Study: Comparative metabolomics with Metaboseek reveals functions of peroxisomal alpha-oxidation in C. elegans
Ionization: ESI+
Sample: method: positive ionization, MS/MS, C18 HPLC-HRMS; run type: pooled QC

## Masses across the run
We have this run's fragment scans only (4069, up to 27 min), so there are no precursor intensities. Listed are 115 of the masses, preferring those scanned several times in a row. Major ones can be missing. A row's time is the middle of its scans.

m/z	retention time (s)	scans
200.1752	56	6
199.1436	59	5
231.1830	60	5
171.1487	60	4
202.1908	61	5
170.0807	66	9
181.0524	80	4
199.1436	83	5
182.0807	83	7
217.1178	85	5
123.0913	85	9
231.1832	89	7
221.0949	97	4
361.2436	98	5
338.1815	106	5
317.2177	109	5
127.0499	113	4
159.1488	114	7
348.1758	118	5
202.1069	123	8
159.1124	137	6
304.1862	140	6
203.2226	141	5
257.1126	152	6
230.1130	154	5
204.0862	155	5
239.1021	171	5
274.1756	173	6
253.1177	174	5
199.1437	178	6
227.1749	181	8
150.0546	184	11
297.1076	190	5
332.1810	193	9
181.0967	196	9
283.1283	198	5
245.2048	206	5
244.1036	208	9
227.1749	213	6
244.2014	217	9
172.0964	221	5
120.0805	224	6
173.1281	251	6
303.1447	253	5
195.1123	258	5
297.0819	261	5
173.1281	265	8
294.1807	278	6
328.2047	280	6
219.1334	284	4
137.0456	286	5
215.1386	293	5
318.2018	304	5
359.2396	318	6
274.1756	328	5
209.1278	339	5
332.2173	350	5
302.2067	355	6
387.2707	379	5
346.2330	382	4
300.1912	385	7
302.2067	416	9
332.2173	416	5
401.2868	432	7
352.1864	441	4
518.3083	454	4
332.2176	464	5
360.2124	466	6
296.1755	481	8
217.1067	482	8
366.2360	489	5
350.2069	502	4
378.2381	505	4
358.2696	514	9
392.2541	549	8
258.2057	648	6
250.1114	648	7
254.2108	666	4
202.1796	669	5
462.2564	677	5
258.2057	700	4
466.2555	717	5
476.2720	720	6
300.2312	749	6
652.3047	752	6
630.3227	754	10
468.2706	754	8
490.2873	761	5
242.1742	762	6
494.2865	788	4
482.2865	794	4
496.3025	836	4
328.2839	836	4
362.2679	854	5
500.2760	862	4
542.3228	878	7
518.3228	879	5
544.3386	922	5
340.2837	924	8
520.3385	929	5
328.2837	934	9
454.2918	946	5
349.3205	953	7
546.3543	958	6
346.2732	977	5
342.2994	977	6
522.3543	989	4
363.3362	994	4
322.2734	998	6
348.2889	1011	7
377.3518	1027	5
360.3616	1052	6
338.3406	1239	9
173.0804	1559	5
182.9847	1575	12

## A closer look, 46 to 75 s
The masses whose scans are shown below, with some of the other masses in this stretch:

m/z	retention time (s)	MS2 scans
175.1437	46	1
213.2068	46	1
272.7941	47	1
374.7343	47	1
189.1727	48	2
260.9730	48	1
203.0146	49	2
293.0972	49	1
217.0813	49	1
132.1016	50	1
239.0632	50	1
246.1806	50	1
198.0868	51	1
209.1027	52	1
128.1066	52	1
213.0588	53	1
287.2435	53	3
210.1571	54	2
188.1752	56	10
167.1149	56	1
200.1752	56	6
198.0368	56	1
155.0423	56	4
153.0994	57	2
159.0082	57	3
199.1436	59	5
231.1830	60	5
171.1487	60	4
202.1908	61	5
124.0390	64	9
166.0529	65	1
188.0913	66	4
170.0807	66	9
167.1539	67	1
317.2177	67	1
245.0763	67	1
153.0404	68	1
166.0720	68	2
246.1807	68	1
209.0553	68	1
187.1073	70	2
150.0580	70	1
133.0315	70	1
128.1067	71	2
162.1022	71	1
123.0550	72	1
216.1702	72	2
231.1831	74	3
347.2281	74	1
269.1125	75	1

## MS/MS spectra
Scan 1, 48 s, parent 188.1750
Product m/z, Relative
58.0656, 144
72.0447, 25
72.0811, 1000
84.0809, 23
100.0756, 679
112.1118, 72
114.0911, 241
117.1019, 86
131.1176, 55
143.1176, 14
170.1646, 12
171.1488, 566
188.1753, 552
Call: [M+H]+ of C9H21N3O: N8-Acetylspermidine, CC(=O)NCCCCNCCCN. (p = 0.95). Class: Carboximidic acids and derivatives.
Peak formulas, by exact mass:
  188.1753: precursor
  171.1488: C9H19N2O+
  131.1176: C6H15N2O+ from *NCCCCNC(C)=O
  117.1019: C5H13N2O+
  114.0911: C6H12NO+ from *CCCCNC(C)=O
  112.1118: C7H14N+
  100.0756: C5H10NO+ from *CCCNC(C)=O
  72.0811: C4H10N+
  58.0656: C3H8N+
Ranked candidates for C9H21N3O [M+H]+:
  N8-Acetylspermidine, CC(=O)NCCCCNCCCN (0.95)
  something else (0.05)

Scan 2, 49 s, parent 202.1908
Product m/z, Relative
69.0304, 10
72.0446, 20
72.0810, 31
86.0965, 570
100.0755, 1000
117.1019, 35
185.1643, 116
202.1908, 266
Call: Ion C10H24N3O+, likely [M+H]+ of C10H23N3O; structure open. (p = 0.92).
Peak formulas, by exact mass:
  202.1908: precursor
  185.1643: C10H21N2O+
  100.0755: C5H10NO+
  86.0965: C5H12N+
Ranked candidates for C10H23N3O [M+H]+:
  CC(=O)NCCCNCCCCCN (in silico) (0.20)
  something else (0.80)

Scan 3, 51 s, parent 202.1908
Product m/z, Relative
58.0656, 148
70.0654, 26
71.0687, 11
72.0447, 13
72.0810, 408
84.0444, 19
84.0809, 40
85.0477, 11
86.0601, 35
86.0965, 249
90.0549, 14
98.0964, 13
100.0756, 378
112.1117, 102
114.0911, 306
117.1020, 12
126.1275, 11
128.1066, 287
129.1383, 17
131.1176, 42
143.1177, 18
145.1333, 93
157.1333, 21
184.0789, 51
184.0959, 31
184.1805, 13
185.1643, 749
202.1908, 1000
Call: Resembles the [M+H]+ spectrum of 3-hydroxypropionyl spermidine (NCCCNCCCCNC(=O)CCO, m/z 218.1863); the precursor differs by -O. Ion C10H24N3O+, neutral C10H23N3O. Probably one oxygen fewer (a deoxy form); the site is not known. Treat the relationship as a lead only.
Peak formulas, by exact mass:
  202.1908: precursor
  185.1643: C10H21N2O+
  184.1805: C10H22N3+
  157.1333: C8H17N2O+
  145.1333: C7H17N2O+
  131.1176: C6H15N2O+
  129.1383: C7H17N2+
  128.1066: C7H14NO+
  114.0911: C6H12NO+
  112.1117: C7H14N+
  100.0756: C5H10NO+
  86.0601: C4H8NO+
  84.0809: C5H10N+
  72.0810: C4H10N+
  58.0656: C3H8N+

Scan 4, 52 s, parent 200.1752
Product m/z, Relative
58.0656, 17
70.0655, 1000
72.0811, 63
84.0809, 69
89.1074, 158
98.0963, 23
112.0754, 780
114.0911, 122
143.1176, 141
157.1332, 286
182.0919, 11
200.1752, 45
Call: Ion C10H22N3O+, likely [M+H]+ of C10H21N3O; structure open. (p = 0.72).
Peak formulas, by exact mass:
  200.1752: precursor
  157.1332: C8H17N2O+
  143.1176: C7H15N2O+
  114.0911: C6H12NO+
  112.0754: C6H10NO+
  89.1074: C4H13N2+
  84.0809: C5H10N+
  72.0811: C4H10N+
  70.0655: C4H8N+

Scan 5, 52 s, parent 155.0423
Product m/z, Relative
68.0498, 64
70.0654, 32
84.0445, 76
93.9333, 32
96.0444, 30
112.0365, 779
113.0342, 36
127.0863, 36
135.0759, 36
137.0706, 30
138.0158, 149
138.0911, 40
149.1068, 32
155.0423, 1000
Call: Ion C4H8N2NaO3+, likely [M+Na]+ of C4H8N2O3; structure open. (p = 0.98).
Peak formulas, by exact mass:
  155.0423: precursor
  138.0158: C4H5NNaO3+
  113.0342: C4H5N2O2+
  112.0365: C3H7NNaO2+
  84.0445: C4H6NO+
  68.0498: C4H6N+
Ranked candidates for C4H8N2O3 [M+Na]+:
  2-(carbamoylamino)propanoic acid, CC(NC(N)=O)C(=O)O (0.12)
  something else (0.88)

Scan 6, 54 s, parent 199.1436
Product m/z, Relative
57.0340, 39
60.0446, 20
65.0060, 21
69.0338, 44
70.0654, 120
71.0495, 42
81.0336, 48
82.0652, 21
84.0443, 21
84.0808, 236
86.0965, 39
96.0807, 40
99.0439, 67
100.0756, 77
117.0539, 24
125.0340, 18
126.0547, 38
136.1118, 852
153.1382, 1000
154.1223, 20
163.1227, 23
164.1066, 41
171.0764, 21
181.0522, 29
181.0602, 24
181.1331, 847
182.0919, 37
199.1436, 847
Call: Composition C10H19N2O2+; not identified further. (p = 1.00). Class: Carboxylic acids and derivatives.
Peak formulas, by exact mass:
  199.1436: precursor
  181.1331: C10H17N2O+
  164.1066: C10H14NO+
  153.1382: C9H17N2+
  136.1118: C9H14N+
  100.0756: C5H10NO+
  99.0439: C5H7O2+
  96.0807: C6H10N+
  84.0808: C5H10N+
  81.0336: C5H5O+
  71.0495: C4H7O+
  70.0654: C4H8N+
  69.0338: C4H5O+

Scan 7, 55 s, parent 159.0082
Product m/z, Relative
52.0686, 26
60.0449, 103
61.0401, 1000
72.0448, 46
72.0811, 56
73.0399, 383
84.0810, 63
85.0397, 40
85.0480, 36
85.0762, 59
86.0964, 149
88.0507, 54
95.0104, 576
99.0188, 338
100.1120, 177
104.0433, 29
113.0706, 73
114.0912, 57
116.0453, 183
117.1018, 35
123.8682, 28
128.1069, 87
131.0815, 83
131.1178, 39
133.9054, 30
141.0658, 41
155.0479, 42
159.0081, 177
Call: By mass alone: 99.0188 C3H3N2O2+. Formula: undetermined. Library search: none.

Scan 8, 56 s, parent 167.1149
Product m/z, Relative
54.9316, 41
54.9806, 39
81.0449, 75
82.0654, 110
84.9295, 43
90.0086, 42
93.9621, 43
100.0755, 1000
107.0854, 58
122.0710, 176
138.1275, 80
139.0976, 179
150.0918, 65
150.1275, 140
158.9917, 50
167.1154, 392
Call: By mass alone: 139.0976 C6H11N4+, 122.0710 C6H8N3+, 100.0755 C5H10NO+. Formula candidates: C7H16N2NaO+ 0.10. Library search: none.

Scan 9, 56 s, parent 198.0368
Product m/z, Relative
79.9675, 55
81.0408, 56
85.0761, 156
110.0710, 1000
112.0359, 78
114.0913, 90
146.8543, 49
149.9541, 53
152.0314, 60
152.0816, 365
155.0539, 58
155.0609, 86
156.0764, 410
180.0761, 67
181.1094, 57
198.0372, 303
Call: Formula: undetermined. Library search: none.

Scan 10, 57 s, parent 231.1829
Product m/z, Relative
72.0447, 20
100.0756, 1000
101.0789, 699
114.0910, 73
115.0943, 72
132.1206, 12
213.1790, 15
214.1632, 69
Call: By mass alone: 114.0910 C6H12NO+, 100.0756 C5H10NO+. Formula: undetermined. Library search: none.

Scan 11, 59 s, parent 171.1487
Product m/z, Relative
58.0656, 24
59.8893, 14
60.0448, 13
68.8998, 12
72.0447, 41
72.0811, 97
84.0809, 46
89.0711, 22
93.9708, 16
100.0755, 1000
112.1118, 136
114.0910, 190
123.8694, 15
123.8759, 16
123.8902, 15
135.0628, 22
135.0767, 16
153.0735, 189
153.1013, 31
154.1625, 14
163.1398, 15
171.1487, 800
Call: Composition C9H19N2O+; not identified further. (p = 1.00).
Peak formulas, by exact mass:
  171.1487: precursor
  114.0910: C6H12NO+
  112.1118: C7H14N+
  100.0755: C5H10NO+
  84.0809: C5H10N+
  72.0811: C4H10N+
  72.0447: C3H6NO+
Ranked candidates for C9H18N2O [M+H]+:
  N-(3-pyrrolidin-1-ylpropyl)acetamide, CC(=O)NCCCN1CCCC1 (in silico) (0.11)
  something else (0.89)

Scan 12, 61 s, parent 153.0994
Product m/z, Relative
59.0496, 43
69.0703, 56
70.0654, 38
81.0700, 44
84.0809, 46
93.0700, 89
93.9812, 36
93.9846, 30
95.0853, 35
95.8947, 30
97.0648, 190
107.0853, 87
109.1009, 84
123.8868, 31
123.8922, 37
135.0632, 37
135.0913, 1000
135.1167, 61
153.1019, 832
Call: Formula: undetermined. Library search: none.

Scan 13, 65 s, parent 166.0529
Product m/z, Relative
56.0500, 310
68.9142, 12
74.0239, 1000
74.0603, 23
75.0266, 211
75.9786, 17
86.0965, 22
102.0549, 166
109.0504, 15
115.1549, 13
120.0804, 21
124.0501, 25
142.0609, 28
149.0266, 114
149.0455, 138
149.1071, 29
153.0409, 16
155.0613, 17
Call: Methionine sulfoxide, C5H11NO3S, [M+H]+, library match (level 2). SMILES C(CC(N)C(=O)O)S(C)=O. Compound class: Organic acids and derivatives / Carboxylic acids and derivatives.
Peak formulas, by exact mass:
  149.0266: C5H9O3S+
  102.0549: C4H8NO2+ from *CCC(N)C(=O)O
  74.0603: C3H8NO+
  74.0239: C2H4NO2+
  56.0500: C3H6N+

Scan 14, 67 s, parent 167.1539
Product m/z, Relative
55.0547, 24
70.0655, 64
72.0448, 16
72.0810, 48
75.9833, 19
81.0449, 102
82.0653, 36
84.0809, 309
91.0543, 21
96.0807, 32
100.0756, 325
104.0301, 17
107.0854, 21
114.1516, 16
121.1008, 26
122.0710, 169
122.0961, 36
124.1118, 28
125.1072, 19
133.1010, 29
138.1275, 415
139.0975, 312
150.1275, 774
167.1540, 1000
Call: Composition C10H19N2+; not identified further. (p = 0.93).
Peak formulas, by exact mass:
  167.1540: precursor
  150.1275: C10H16N+
  138.1275: C9H16N+
  122.0961: C8H12N+
  96.0807: C6H10N+
  84.0809: C5H10N+
  82.0653: C5H8N+
  81.0449: C4H5N2+
  72.0810: C4H10N+
  70.0655: C4H8N+

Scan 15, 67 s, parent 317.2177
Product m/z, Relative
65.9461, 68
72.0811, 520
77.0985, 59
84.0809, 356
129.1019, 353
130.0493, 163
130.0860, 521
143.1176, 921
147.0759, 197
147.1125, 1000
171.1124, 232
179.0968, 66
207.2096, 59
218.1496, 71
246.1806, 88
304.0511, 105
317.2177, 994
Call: Tentatively alanylvalyllysine, CC(N)C(=O)NC(C(=O)NC(CCCCN)C(=O)O)C(C)C or a related isomer (C14H28N4O4, [M+H]+). (p = 0.50). Class: Polypeptides.
Peak formulas, by exact mass:
  317.2177: precursor
  246.1806: C11H24N3O3+
  218.1496: C9H20N3O3+
  171.1124: C8H15N2O2+
  147.1125: C6H15N2O2+
  147.0759: C5H11N2O3+
  143.1176: C7H15N2O+
  130.0860: C6H12NO2+
  130.0493: C5H8NO3+
  129.1019: C6H13N2O+
  84.0809: C5H10N+
  72.0811: C4H10N+
Ranked candidates for C14H28N4O4 [M+H]+:
  alanylvalyllysine, CC(N)C(=O)NC(C(=O)NC(CCCCN)C(=O)O)C(C)C (0.27)
  something else (0.73)

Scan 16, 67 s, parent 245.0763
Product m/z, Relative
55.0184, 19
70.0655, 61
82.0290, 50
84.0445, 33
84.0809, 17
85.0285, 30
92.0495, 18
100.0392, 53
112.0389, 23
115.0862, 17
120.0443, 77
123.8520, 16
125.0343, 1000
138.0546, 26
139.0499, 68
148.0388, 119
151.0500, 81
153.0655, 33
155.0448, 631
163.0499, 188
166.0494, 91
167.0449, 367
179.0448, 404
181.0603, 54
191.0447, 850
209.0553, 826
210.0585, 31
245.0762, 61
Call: Pseudouridine, C9H12N2O6, [M+H]+, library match (level 2). SMILES C1(CO)OC(c2cnc(O)nc2O)C(O)C1O. (Nucleosides, nucleotides, and analogues / Nucleoside and nucleotide analogues).
Peak formulas, by exact mass:
  245.0762: precursor
  209.0553: C9H9N2O4+
  191.0447: C9H7N2O3+
  181.0603: C8H9N2O3+
  179.0448: C8H7N2O3+
  167.0449: C7H7N2O3+
  166.0494: C8H8NO3+
  163.0499: C8H7N2O2+
  155.0448: C6H7N2O3+
  153.0655: C7H9N2O2+
  151.0500: C7H7N2O2+
  148.0388: C8H6NO2+
  139.0499: C6H7N2O2+
  138.0546: C7H8NO2+
  125.0343: C5H5N2O2+
  120.0443: C7H6NO+
  112.0389: C5H6NO2+
  100.0392: C4H6NO2+
  92.0495: C6H6N+
  85.0285: C4H5O2+
  84.0445: C4H6NO+
  82.0290: C4H4NO+
  55.0184: C3H3O+

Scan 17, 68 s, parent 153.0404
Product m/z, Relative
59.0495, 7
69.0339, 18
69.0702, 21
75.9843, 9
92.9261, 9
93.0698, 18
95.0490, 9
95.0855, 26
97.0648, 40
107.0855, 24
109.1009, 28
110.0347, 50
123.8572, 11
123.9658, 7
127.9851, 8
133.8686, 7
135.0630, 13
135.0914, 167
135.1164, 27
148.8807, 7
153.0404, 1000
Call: Mass differences fit HNCO to 110.0347. By mass alone: 110.0347 C4H4N3O+, 95.0490 C6H7O+. Formula: undetermined. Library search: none.

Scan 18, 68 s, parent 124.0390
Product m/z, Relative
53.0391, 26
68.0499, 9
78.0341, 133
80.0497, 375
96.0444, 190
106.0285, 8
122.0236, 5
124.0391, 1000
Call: Level 2: nicotinic acid | C6H5NO2 | [M+H]+ | O=C(O)c1cccnc1 Could also be Isonicotinic acid (O=C(O)c1ccncc1). Belongs to Pyridines and derivatives.
Peak formulas, by exact mass:
  124.0391: precursor
  96.0444: C5H6NO+
  80.0497: C5H6N+
  78.0341: C5H4N+
  68.0499: C4H6N+
  53.0391: C4H5+

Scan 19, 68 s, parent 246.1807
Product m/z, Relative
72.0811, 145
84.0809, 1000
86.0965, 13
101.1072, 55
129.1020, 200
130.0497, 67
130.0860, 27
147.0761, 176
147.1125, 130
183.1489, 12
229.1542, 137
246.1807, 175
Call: Ion C11H24N3O3+, likely [M+H]+ of C11H23N3O3; structure open. (p = 0.97). Class: Carboxylic acids and derivatives.
Peak formulas, by exact mass:
  246.1807: precursor
  229.1542: C11H21N2O3+
  147.1125: C6H15N2O2+
  147.0761: C5H11N2O3+
  130.0497: C5H8NO3+
  129.1020: C6H13N2O+
  101.1072: C5H13N2+
  84.0809: C5H10N+
  72.0811: C4H10N+

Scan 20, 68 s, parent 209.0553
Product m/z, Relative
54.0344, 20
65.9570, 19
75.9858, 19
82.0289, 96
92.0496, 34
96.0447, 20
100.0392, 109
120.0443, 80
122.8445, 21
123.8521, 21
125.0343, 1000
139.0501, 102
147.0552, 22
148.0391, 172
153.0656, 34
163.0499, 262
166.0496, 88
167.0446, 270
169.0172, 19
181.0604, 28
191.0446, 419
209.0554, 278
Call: Comes out with scan 16, and the two masses fit one molecule, C9H12N2O6, as [M+H]+ there and [M+H-2H2O]+ here. That would make the ion C9H9N2O4+.
Peak formulas, by exact mass:
  209.0554: precursor
  191.0446: C9H7N2O3+
  167.0446: C7H7N2O3+
  166.0496: C8H8NO3+
  163.0499: C8H7N2O2+
  148.0391: C8H6NO2+
  139.0501: C6H7N2O2+
  125.0343: C5H5N2O2+
  120.0443: C7H6NO+
  100.0392: C4H6NO2+
  82.0289: C4H4NO+

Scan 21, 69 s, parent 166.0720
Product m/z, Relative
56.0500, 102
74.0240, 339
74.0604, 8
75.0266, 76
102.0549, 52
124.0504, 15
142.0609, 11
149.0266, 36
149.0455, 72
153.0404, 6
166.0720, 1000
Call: Ion C6H8N5O+, likely [M+H]+ of C6H7N5O; structure open.

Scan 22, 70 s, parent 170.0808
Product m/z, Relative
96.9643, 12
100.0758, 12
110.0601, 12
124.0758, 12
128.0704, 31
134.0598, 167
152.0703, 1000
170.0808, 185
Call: [M+H]+ of C8H11NO3: pyridoxine, Cc1ncc(CO)c(CO)c1O. (p = 0.90). Class: Pyridines and derivatives.
Peak formulas, by exact mass:
  170.0808: precursor
  152.0703: C8H10NO2+
  134.0598: C8H8NO+
Ranked candidates for C8H11NO3 [M+H]+:
  pyridoxine, Cc1ncc(CO)c(CO)c1O (0.90)
  something else (0.10)

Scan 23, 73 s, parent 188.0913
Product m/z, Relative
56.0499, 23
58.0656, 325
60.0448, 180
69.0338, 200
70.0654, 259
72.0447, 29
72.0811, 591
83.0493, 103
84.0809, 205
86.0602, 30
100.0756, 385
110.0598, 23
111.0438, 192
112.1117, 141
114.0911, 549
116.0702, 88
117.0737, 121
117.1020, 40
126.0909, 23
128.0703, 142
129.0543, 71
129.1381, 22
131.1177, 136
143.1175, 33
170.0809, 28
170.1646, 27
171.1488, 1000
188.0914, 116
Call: Composition C8H14NO4+; not identified further. (p = 0.99).
Peak formulas, by exact mass:
  188.0914: precursor
  129.0543: C6H9O3+
  128.0703: C6H10NO2+
  116.0702: C5H10NO2+
  114.0911: C6H12NO+
  111.0438: C6H7O2+
  100.0756: C5H10NO+
  84.0809: C5H10N+
  83.0493: C5H7O+
  72.0811: C4H10N+
  70.0654: C4H8N+
  69.0338: C4H5O+
  60.0448: C2H6NO+
  58.0656: C3H8N+

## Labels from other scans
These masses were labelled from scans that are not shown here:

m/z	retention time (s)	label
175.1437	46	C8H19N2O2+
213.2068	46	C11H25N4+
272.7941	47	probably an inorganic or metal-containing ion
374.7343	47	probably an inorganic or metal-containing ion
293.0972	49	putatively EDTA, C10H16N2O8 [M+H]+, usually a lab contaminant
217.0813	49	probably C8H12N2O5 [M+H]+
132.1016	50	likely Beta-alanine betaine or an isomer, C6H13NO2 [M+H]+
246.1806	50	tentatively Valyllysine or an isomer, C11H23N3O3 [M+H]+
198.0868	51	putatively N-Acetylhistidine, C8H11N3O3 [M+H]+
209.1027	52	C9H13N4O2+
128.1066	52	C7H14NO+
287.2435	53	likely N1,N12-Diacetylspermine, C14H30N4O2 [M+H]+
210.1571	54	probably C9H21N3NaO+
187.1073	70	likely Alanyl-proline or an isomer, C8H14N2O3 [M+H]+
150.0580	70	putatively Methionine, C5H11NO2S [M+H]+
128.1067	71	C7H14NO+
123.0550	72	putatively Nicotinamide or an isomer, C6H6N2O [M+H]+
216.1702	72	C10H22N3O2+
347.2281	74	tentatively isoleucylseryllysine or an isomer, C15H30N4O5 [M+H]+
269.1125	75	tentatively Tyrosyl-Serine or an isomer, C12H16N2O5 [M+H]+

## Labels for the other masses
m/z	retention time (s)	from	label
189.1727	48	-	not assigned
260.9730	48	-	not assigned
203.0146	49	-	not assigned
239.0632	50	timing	probably [M+Na]+ of the molecule that gives 217.0813 (C8H12N2O5)
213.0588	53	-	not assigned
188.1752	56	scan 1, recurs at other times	N8-Acetylspermidine, C9H21N3O [M+H]+ (perhaps background, or a peak's tail)
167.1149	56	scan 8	not assigned
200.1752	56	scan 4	probably C10H21N3O [M+H]+
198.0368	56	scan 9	not assigned
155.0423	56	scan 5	probably C4H8N2O3 [M+Na]+
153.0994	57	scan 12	not assigned
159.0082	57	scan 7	not assigned
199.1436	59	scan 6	C10H19N2O2+
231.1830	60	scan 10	not assigned
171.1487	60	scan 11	C9H19N2O+
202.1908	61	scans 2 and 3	probably C10H23N3O [M+H]+
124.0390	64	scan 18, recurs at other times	putatively nicotinic acid or an isomer, C6H5NO2 [M+H]+ (perhaps background, or a peak's tail)
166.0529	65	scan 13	putatively Methionine sulfoxide, C5H11NO3S [M+H]+
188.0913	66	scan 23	C8H14NO4+
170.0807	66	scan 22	pyridoxine, C8H11NO3 [M+H]+
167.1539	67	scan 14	C10H19N2+
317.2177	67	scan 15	tentatively alanylvalyllysine or an isomer, C14H28N4O4 [M+H]+
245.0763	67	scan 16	putatively Pseudouridine, C9H12N2O6 [M+H]+
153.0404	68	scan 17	not assigned
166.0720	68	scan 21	probably C6H7N5O [M+H]+
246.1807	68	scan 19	probably C11H23N3O3 [M+H]+
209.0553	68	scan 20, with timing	probably [M+H-2H2O]+ of the molecule that gives 245.0763 (putatively Pseudouridine)
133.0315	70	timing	probably [M+H-NH3]+ of the molecule that gives 150.0580 (putatively Methionine)
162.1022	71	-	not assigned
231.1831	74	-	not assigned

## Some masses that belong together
- At 49 s, 2 masses probably come from one molecule, C8H12N2O5: 217.0813 [M+H]+ and 239.0632 [M+Na]+.
- At 67 s, 2 masses probably come from one molecule, putatively Pseudouridine (C9H12N2O6): 245.0763 [M+H]+ and 209.0553 [M+H-2H2O]+.
- At 70 s, 2 masses probably come from one molecule, putatively Methionine (C5H11NO2S): 150.0580 [M+H]+ and 133.0315 [M+H-NH3]+.